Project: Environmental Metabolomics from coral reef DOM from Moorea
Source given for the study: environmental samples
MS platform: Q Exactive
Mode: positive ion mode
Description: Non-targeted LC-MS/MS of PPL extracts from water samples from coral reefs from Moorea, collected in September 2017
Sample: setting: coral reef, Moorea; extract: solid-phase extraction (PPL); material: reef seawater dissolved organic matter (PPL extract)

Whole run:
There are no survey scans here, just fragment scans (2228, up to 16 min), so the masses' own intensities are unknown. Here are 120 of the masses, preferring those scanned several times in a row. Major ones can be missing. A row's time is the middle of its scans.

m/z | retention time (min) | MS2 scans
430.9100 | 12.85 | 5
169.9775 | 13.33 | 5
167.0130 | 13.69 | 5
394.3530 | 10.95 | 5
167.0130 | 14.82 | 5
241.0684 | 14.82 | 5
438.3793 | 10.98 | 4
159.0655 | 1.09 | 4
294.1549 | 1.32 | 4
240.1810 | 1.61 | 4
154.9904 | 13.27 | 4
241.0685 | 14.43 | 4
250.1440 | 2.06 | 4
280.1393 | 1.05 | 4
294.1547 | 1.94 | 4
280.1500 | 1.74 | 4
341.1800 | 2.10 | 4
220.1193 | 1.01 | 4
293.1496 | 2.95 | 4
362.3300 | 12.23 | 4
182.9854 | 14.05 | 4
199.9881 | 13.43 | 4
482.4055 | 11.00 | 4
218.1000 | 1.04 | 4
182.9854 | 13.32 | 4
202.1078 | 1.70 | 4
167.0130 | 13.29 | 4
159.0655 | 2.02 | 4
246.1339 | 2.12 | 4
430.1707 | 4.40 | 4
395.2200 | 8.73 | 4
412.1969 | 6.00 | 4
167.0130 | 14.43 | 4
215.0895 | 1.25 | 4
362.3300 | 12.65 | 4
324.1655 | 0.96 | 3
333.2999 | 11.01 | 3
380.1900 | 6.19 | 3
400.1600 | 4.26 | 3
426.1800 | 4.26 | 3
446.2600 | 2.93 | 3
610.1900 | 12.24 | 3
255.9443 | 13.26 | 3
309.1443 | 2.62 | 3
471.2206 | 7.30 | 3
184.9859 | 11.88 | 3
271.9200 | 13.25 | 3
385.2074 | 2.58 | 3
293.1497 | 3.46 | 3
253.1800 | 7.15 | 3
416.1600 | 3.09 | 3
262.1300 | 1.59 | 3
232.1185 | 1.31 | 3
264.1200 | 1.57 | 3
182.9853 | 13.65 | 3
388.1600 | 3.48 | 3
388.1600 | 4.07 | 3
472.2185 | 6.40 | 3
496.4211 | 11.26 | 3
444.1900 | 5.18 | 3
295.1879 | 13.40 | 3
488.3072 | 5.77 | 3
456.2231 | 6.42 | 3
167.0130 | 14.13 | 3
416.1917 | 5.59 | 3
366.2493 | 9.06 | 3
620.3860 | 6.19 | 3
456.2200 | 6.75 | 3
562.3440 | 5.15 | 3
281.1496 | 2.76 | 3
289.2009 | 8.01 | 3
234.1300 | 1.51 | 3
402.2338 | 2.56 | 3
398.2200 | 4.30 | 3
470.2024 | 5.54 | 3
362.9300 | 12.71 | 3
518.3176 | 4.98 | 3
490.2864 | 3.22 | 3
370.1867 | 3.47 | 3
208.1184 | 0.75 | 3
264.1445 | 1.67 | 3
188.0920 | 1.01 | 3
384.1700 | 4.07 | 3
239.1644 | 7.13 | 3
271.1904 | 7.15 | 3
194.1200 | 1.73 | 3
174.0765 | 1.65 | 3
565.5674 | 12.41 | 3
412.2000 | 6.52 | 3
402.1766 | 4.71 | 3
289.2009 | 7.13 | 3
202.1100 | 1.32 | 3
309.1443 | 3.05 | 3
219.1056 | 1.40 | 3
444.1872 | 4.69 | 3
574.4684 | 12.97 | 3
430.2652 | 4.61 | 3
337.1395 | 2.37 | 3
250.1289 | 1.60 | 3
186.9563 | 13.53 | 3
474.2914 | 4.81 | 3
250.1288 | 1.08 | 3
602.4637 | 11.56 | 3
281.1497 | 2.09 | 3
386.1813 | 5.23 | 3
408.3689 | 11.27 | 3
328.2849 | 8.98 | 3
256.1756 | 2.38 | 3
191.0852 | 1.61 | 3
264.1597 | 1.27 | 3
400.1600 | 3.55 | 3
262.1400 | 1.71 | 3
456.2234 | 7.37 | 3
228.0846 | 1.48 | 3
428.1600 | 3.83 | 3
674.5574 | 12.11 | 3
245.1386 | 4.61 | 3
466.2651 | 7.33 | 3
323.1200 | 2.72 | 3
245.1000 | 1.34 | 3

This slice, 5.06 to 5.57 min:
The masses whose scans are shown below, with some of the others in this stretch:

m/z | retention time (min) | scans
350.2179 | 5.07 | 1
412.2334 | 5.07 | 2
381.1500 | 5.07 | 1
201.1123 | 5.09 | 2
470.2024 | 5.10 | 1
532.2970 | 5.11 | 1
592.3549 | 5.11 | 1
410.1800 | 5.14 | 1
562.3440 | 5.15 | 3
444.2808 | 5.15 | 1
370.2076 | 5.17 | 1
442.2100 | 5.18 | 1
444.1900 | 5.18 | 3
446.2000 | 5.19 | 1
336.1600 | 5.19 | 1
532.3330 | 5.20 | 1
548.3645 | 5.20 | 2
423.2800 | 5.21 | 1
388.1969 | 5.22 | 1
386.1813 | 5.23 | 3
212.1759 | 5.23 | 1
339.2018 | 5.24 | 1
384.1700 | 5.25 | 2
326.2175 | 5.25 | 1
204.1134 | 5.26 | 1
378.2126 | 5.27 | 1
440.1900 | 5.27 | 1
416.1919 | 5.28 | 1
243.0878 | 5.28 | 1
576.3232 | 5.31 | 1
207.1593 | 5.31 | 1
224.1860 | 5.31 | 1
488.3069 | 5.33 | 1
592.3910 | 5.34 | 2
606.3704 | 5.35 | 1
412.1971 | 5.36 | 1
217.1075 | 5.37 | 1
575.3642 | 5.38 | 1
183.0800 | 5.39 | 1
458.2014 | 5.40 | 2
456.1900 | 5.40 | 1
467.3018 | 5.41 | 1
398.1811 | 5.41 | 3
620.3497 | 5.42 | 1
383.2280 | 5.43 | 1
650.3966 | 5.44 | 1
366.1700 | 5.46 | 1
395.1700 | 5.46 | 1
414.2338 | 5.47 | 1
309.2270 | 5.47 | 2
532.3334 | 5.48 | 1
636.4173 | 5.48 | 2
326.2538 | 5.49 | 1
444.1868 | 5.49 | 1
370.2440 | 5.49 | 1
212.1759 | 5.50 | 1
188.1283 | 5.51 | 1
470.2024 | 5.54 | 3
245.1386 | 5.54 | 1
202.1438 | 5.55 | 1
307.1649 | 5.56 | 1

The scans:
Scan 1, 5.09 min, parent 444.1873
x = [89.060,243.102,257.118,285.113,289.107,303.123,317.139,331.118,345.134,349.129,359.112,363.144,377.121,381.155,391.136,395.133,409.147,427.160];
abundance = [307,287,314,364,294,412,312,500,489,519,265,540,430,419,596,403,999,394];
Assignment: Losses from the precursor: NH3 to 427.160. C20H30NO10+; most likely C20H26O10 as [M+NH4]+. No structure assigned.

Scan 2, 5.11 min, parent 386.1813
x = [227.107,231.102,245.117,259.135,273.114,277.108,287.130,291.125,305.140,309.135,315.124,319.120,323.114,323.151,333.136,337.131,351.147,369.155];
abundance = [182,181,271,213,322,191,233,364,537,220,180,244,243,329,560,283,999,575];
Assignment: Losses from the precursor: NH3 to 369.155. Composition C18H28NO8+; not identified further. A better scan would help confirm this.

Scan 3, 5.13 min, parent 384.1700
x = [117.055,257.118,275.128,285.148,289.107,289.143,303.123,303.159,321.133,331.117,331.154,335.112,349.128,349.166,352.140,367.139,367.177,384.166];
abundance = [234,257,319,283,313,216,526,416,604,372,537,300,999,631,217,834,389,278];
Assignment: Likely metal adduct ion.

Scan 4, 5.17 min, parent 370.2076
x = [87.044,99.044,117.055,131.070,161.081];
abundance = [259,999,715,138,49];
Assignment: [M+NH4]+ of C15H28O9; a weak lead is COC(=O)CCOCCOCCOCCOCCOCCC(=O)O or something close to it.
Ranked candidates for C15H28O9 [M+NH4]+: COC(=O)CCOCCOCCOCCOCCOCCC(=O)O: 36% | COC(=O)CCOCCOCCOCCOCCOCC(=O)OC: 16% | not listed: 48%

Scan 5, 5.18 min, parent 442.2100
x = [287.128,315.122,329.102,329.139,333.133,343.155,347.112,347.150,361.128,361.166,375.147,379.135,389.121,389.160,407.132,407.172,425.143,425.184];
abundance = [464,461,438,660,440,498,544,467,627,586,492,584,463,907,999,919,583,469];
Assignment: Losses from the precursor: NH3 to 425.184, H2O + NH3 to 407.172. Fragments: 407.172 C21H27O8+, 389.160 C21H25O7+. C21H32NO9+; most likely C21H28O9 as [M+NH4]+. No structure assigned.

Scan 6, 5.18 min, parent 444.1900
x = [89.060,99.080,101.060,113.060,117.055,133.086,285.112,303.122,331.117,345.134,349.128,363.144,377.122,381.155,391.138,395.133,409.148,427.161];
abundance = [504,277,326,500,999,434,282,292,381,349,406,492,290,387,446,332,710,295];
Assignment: Low-mass fragments fit 133.086 C6H13O3+, 117.055 C5H9O3+, 113.060 C6H9O2+, 101.060 C5H9O2+, 89.060 C4H9O2+. Possible markers: 133.086 (polyethylene glycol unit), 89.060 (polyethylene glycol unit).

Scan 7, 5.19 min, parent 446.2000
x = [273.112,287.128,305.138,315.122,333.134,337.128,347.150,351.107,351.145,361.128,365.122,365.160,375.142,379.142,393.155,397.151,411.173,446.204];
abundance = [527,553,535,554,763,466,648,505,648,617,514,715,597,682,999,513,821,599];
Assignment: Composition C20H32NO10+; not identified further.

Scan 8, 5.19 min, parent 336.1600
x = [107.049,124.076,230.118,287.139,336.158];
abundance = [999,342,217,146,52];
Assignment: [M+H]+ of C21H21NO3; a weak lead is 2-[[bis[(2-hydroxyphenyl)methyl]amino]methyl]phenol, Oc1ccccc1CN(Cc1ccccc1O)Cc1ccccc1O or something close to it.
Ranked candidates for C21H21NO3 [M+H]+: 2-[[bis[(2-hydroxyphenyl)methyl]amino]methyl]phenol, Oc1ccccc1CN(Cc1ccccc1O)Cc1ccccc1O: 29% | not listed: 71%

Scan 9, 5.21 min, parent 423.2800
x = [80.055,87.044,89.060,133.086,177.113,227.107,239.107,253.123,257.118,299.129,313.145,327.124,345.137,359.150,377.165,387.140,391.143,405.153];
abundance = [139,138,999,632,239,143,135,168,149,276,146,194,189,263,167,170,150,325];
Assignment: Low-mass fragments fit 133.086 C6H13O3+, 89.060 C4H9O2+, 87.044 C4H7O2+. Possible markers: 133.086 (polyethylene glycol unit), 89.060 (polyethylene glycol unit).

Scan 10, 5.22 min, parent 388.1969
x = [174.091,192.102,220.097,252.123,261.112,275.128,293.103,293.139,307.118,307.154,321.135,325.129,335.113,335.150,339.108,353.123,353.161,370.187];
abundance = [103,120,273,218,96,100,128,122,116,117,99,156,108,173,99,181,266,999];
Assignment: Composition C18H30NO8+; not identified further.

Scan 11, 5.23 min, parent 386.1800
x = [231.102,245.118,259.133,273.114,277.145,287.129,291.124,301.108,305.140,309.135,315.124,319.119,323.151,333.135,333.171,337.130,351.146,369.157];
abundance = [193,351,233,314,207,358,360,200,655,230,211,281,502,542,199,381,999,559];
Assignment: C18H28NO8+; most likely C18H24O8 as [M+NH4]+. No structure assigned.

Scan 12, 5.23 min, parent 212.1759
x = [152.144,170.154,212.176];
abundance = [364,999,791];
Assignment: Peaks explained: 170.154 C10H20NO+, 152.144 C10H18N+. C11H22N3O+; most likely C11H21N3O as [M+H]+. No structure assigned.

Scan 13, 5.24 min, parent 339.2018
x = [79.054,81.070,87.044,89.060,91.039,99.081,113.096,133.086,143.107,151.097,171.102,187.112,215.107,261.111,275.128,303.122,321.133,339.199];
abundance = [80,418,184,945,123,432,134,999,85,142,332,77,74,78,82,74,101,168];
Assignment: C15H31O8+; most likely C15H30O8 as [M+H]+. No structure assigned.

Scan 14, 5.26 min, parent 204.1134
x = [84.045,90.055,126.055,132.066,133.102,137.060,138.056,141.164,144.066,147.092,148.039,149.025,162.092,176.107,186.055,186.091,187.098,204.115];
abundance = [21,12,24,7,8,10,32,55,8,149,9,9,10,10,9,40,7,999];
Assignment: Low-mass fragments fit 147.092 C9H11N2+, 137.060 C8H9O2+, 84.045 C4H6NO+.

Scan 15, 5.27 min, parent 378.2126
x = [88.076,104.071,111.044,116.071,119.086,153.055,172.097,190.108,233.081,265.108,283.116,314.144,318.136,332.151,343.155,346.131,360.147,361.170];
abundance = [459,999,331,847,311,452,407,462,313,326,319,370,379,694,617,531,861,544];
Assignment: Ion formula probably C17H32NO8+.

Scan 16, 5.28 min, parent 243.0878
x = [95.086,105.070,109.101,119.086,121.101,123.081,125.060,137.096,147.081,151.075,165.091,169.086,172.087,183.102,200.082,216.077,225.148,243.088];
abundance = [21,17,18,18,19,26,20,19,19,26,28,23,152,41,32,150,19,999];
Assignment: Losses from the precursor: HCN to 216.077, HNCO to 200.082. Assigned product ions: 216.077 C11H10N3O2+, 172.087 C10H10N3+. [M+H]+ of C12H10N4O2; probably lumichrome, Cc1cc2nc3[nH]c(=O)[nH]c(=O)c3nc2cc1C or a near isomer.

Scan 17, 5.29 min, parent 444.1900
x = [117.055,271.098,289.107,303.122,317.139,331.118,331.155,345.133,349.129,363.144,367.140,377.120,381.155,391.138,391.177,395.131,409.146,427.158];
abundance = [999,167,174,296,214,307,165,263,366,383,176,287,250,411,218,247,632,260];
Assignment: Low-mass fragments fit 117.055 C5H9O3+.

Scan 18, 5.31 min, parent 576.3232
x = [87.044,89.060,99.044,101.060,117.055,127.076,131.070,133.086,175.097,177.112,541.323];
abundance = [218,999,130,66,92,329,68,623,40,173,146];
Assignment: C24H50NO14+; most likely C24H46O14 as [M+NH4]+. No structure assigned.
Ranked candidates for C24H46O14 [M+NH4]+: O=C(O)CCOCCOCCOCCOCCOCCOCCOCCOCCOCCOCCC(=O)O: 37% | not listed: 63%

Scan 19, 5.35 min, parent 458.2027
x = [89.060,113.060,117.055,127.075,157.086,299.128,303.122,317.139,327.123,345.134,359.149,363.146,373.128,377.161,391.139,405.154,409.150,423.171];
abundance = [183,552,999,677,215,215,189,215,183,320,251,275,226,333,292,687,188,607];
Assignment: C21H32NO10+; most likely C21H28O10 as [M+NH4]+. No structure assigned.

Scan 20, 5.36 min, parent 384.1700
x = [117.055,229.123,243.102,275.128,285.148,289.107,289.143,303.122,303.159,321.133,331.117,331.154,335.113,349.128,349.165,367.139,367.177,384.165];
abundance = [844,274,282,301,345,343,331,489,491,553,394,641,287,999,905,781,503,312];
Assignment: Likely metal adduct ion.

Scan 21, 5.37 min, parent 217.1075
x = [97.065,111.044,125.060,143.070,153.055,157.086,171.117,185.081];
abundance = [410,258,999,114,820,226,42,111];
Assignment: C10H17O5+; most likely C10H16O5 as [M+H]+. No structure assigned.
Ranked candidates for C10H16O5 [M+H]+: dimethyl 4-oxooctanedioate, COC(=O)CCCC(=O)CCC(=O)OC: 6% | dimethyl 3-acetylhexanedioate, COC(=O)CCC(CC(=O)OC)C(C)=O: 4% | not listed: 90%

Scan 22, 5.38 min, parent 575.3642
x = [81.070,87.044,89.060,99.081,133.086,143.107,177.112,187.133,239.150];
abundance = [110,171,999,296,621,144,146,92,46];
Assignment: Ion formula probably C26H55O13+.

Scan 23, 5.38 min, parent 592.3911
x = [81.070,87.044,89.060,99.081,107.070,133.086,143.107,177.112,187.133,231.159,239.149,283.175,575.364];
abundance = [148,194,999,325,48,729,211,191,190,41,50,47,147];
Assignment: C26H58NO13+; most likely C26H54O13 as [M+NH4]+. No structure assigned.

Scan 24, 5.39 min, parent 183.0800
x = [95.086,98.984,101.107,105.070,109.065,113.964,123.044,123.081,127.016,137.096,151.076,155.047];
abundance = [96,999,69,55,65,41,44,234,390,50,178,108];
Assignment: Low-mass fragments fit 109.065 C7H9O+, 105.070 C8H9+, 101.107 C5H13N2+, 95.086 C7H11+.

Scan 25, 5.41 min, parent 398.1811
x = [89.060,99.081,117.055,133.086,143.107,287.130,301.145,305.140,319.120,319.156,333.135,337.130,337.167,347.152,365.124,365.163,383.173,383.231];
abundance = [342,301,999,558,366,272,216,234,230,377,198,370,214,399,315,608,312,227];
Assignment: Composition C19H28NO8+; not identified further. A better scan would help confirm this.

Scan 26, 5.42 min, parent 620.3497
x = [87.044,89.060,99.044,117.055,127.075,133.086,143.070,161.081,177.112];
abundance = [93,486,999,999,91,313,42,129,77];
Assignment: C26H54NO15+; most likely C26H50O15 as [M+NH4]+. No structure assigned. Class: Carboxylic acids and derivatives.
Ranked candidates for C26H50O15 [M+NH4]+: O=C(O)CCOCCOCCOCCOCCOCCOCCOCCOCCOCCOCCOCCC(=O)O: 46% | COC(=O)COCCOCCOCCOCCOCCOCCOCCOCCOCCOCCOCC(=O)OC: 3% | not listed: 51%

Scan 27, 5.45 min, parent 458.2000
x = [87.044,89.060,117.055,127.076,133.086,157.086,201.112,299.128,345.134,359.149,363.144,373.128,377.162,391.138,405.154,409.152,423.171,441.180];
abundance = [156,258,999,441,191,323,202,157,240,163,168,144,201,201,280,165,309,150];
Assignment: C21H32NO10+; most likely C21H28O10 as [M+NH4]+. No structure assigned.

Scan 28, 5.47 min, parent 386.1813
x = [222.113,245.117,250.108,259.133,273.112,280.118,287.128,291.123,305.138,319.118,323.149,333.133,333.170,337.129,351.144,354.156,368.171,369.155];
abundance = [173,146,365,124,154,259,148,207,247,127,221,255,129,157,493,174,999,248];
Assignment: Fragments: 369.155 C18H25O8+, 368.171 C18H26NO7+, 351.144 C18H23O7+, 333.133 C18H21O6+, 280.118 C14H18NO5+, 250.108 C13H16NO4+. Composition C18H28NO8+; not identified further.

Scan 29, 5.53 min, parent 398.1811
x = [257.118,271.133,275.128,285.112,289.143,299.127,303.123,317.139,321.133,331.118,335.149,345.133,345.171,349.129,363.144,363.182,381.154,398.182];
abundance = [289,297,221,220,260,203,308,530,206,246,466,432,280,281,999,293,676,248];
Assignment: Peaks explained: 381.154 C19H25O8+, 363.144 C19H23O7+. C19H28NO8+; most likely C19H24O8 as [M+NH4]+. No structure assigned.

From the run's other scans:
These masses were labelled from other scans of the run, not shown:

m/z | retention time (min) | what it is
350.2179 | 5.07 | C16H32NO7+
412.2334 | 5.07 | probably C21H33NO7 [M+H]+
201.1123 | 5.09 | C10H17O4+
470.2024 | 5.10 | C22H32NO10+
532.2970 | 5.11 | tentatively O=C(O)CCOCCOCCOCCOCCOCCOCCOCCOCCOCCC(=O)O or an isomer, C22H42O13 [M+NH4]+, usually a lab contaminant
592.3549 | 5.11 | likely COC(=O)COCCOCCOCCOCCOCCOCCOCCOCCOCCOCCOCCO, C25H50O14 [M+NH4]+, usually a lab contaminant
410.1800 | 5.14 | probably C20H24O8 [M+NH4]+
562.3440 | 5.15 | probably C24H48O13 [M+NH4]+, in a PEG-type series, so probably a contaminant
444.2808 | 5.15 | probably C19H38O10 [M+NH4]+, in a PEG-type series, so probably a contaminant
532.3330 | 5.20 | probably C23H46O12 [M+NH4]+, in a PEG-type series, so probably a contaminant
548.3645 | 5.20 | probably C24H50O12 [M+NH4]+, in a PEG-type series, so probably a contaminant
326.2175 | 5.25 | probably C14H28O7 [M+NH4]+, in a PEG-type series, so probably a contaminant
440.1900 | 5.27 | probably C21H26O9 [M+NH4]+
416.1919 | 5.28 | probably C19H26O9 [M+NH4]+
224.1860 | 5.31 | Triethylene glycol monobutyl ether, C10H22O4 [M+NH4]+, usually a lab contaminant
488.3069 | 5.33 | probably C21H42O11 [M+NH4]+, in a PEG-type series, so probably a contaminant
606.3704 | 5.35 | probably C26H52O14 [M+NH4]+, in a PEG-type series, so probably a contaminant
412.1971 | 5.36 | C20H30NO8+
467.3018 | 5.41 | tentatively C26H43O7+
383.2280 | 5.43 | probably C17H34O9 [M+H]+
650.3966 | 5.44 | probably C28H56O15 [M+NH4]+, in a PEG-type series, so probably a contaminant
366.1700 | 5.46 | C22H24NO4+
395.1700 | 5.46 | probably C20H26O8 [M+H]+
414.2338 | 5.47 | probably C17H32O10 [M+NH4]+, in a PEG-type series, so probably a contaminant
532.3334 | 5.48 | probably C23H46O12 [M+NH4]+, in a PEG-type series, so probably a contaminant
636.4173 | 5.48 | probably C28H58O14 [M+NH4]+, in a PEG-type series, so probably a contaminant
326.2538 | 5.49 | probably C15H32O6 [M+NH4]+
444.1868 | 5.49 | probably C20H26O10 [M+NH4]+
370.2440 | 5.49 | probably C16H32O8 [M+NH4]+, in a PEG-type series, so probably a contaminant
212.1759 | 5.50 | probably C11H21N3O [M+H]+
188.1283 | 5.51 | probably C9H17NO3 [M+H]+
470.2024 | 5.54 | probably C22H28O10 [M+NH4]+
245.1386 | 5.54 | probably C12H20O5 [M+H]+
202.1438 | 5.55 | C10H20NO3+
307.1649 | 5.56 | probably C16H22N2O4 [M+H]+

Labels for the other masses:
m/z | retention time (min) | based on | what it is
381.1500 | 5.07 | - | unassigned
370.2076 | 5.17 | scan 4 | tentatively COC(=O)CCOCCOCCOCCOCCOCCC(=O)O or an isomer, C15H28O9 [M+NH4]+, usually a lab contaminant
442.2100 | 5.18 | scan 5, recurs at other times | probably C21H28O9 [M+NH4]+ (perhaps background, or a peak's tail)
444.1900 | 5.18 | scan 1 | probably C20H26O10 [M+NH4]+
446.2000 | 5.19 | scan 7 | C20H32NO10+
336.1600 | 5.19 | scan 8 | tentatively 2-[[bis[(2-hydroxyphenyl)methyl]amino]methyl]phenol or an isomer, C21H21NO3 [M+H]+
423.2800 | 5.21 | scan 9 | unassigned
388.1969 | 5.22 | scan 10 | C18H30NO8+
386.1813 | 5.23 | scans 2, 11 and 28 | probably C18H24O8 [M+NH4]+
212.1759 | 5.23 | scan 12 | probably C11H21N3O [M+H]+
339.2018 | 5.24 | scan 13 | probably C15H30O8 [M+H]+
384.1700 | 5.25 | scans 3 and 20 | probably a metal adduct ion
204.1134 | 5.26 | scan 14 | unassigned
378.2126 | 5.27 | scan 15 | tentatively C17H32NO8+
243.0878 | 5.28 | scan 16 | likely lumichrome or an isomer, C12H10N4O2 [M+H]+
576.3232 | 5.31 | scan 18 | probably C24H46O14 [M+NH4]+
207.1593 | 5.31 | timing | probably [M+H]+ of the molecule that gives 224.1860 (Triethylene glycol monobutyl ether), usually a lab contaminant
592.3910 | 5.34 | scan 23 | probably C26H54O13 [M+NH4]+, in a PEG-type series, so probably a contaminant
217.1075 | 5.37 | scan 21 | probably C10H16O5 [M+H]+
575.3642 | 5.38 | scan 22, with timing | probably [M+H]+ of the molecule that gives 592.3910 (C26H54O13), in a PEG-type series, so probably a contaminant
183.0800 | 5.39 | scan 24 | unassigned
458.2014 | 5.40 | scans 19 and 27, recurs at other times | probably C21H28O10 [M+NH4]+ (perhaps background, or a peak's tail)
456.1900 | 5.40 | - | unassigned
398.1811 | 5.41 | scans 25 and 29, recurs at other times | probably C19H24O8 [M+NH4]+ (perhaps background, or a peak's tail)
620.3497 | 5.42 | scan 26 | probably C26H50O15 [M+NH4]+
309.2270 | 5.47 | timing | probably [M+H]+ of the molecule that gives 326.2538 (C15H32O6)

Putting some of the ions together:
- At 5.31 min, 2 masses probably come from one molecule, Triethylene glycol monobutyl ether (C10H22O4), usually a lab contaminant: 224.1860 [M+NH4]+ and 207.1593 [M+H]+.
- At 5.34 min, 2 masses probably come from one molecule, C26H54O13, in a PEG-type series, so probably a contaminant: 592.3910 [M+NH4]+ and 575.3642 [M+H]+.
- At 5.49 min, 2 masses probably come from one molecule, C15H32O6: 326.2538 [M+NH4]+ and 309.2270 [M+H]+.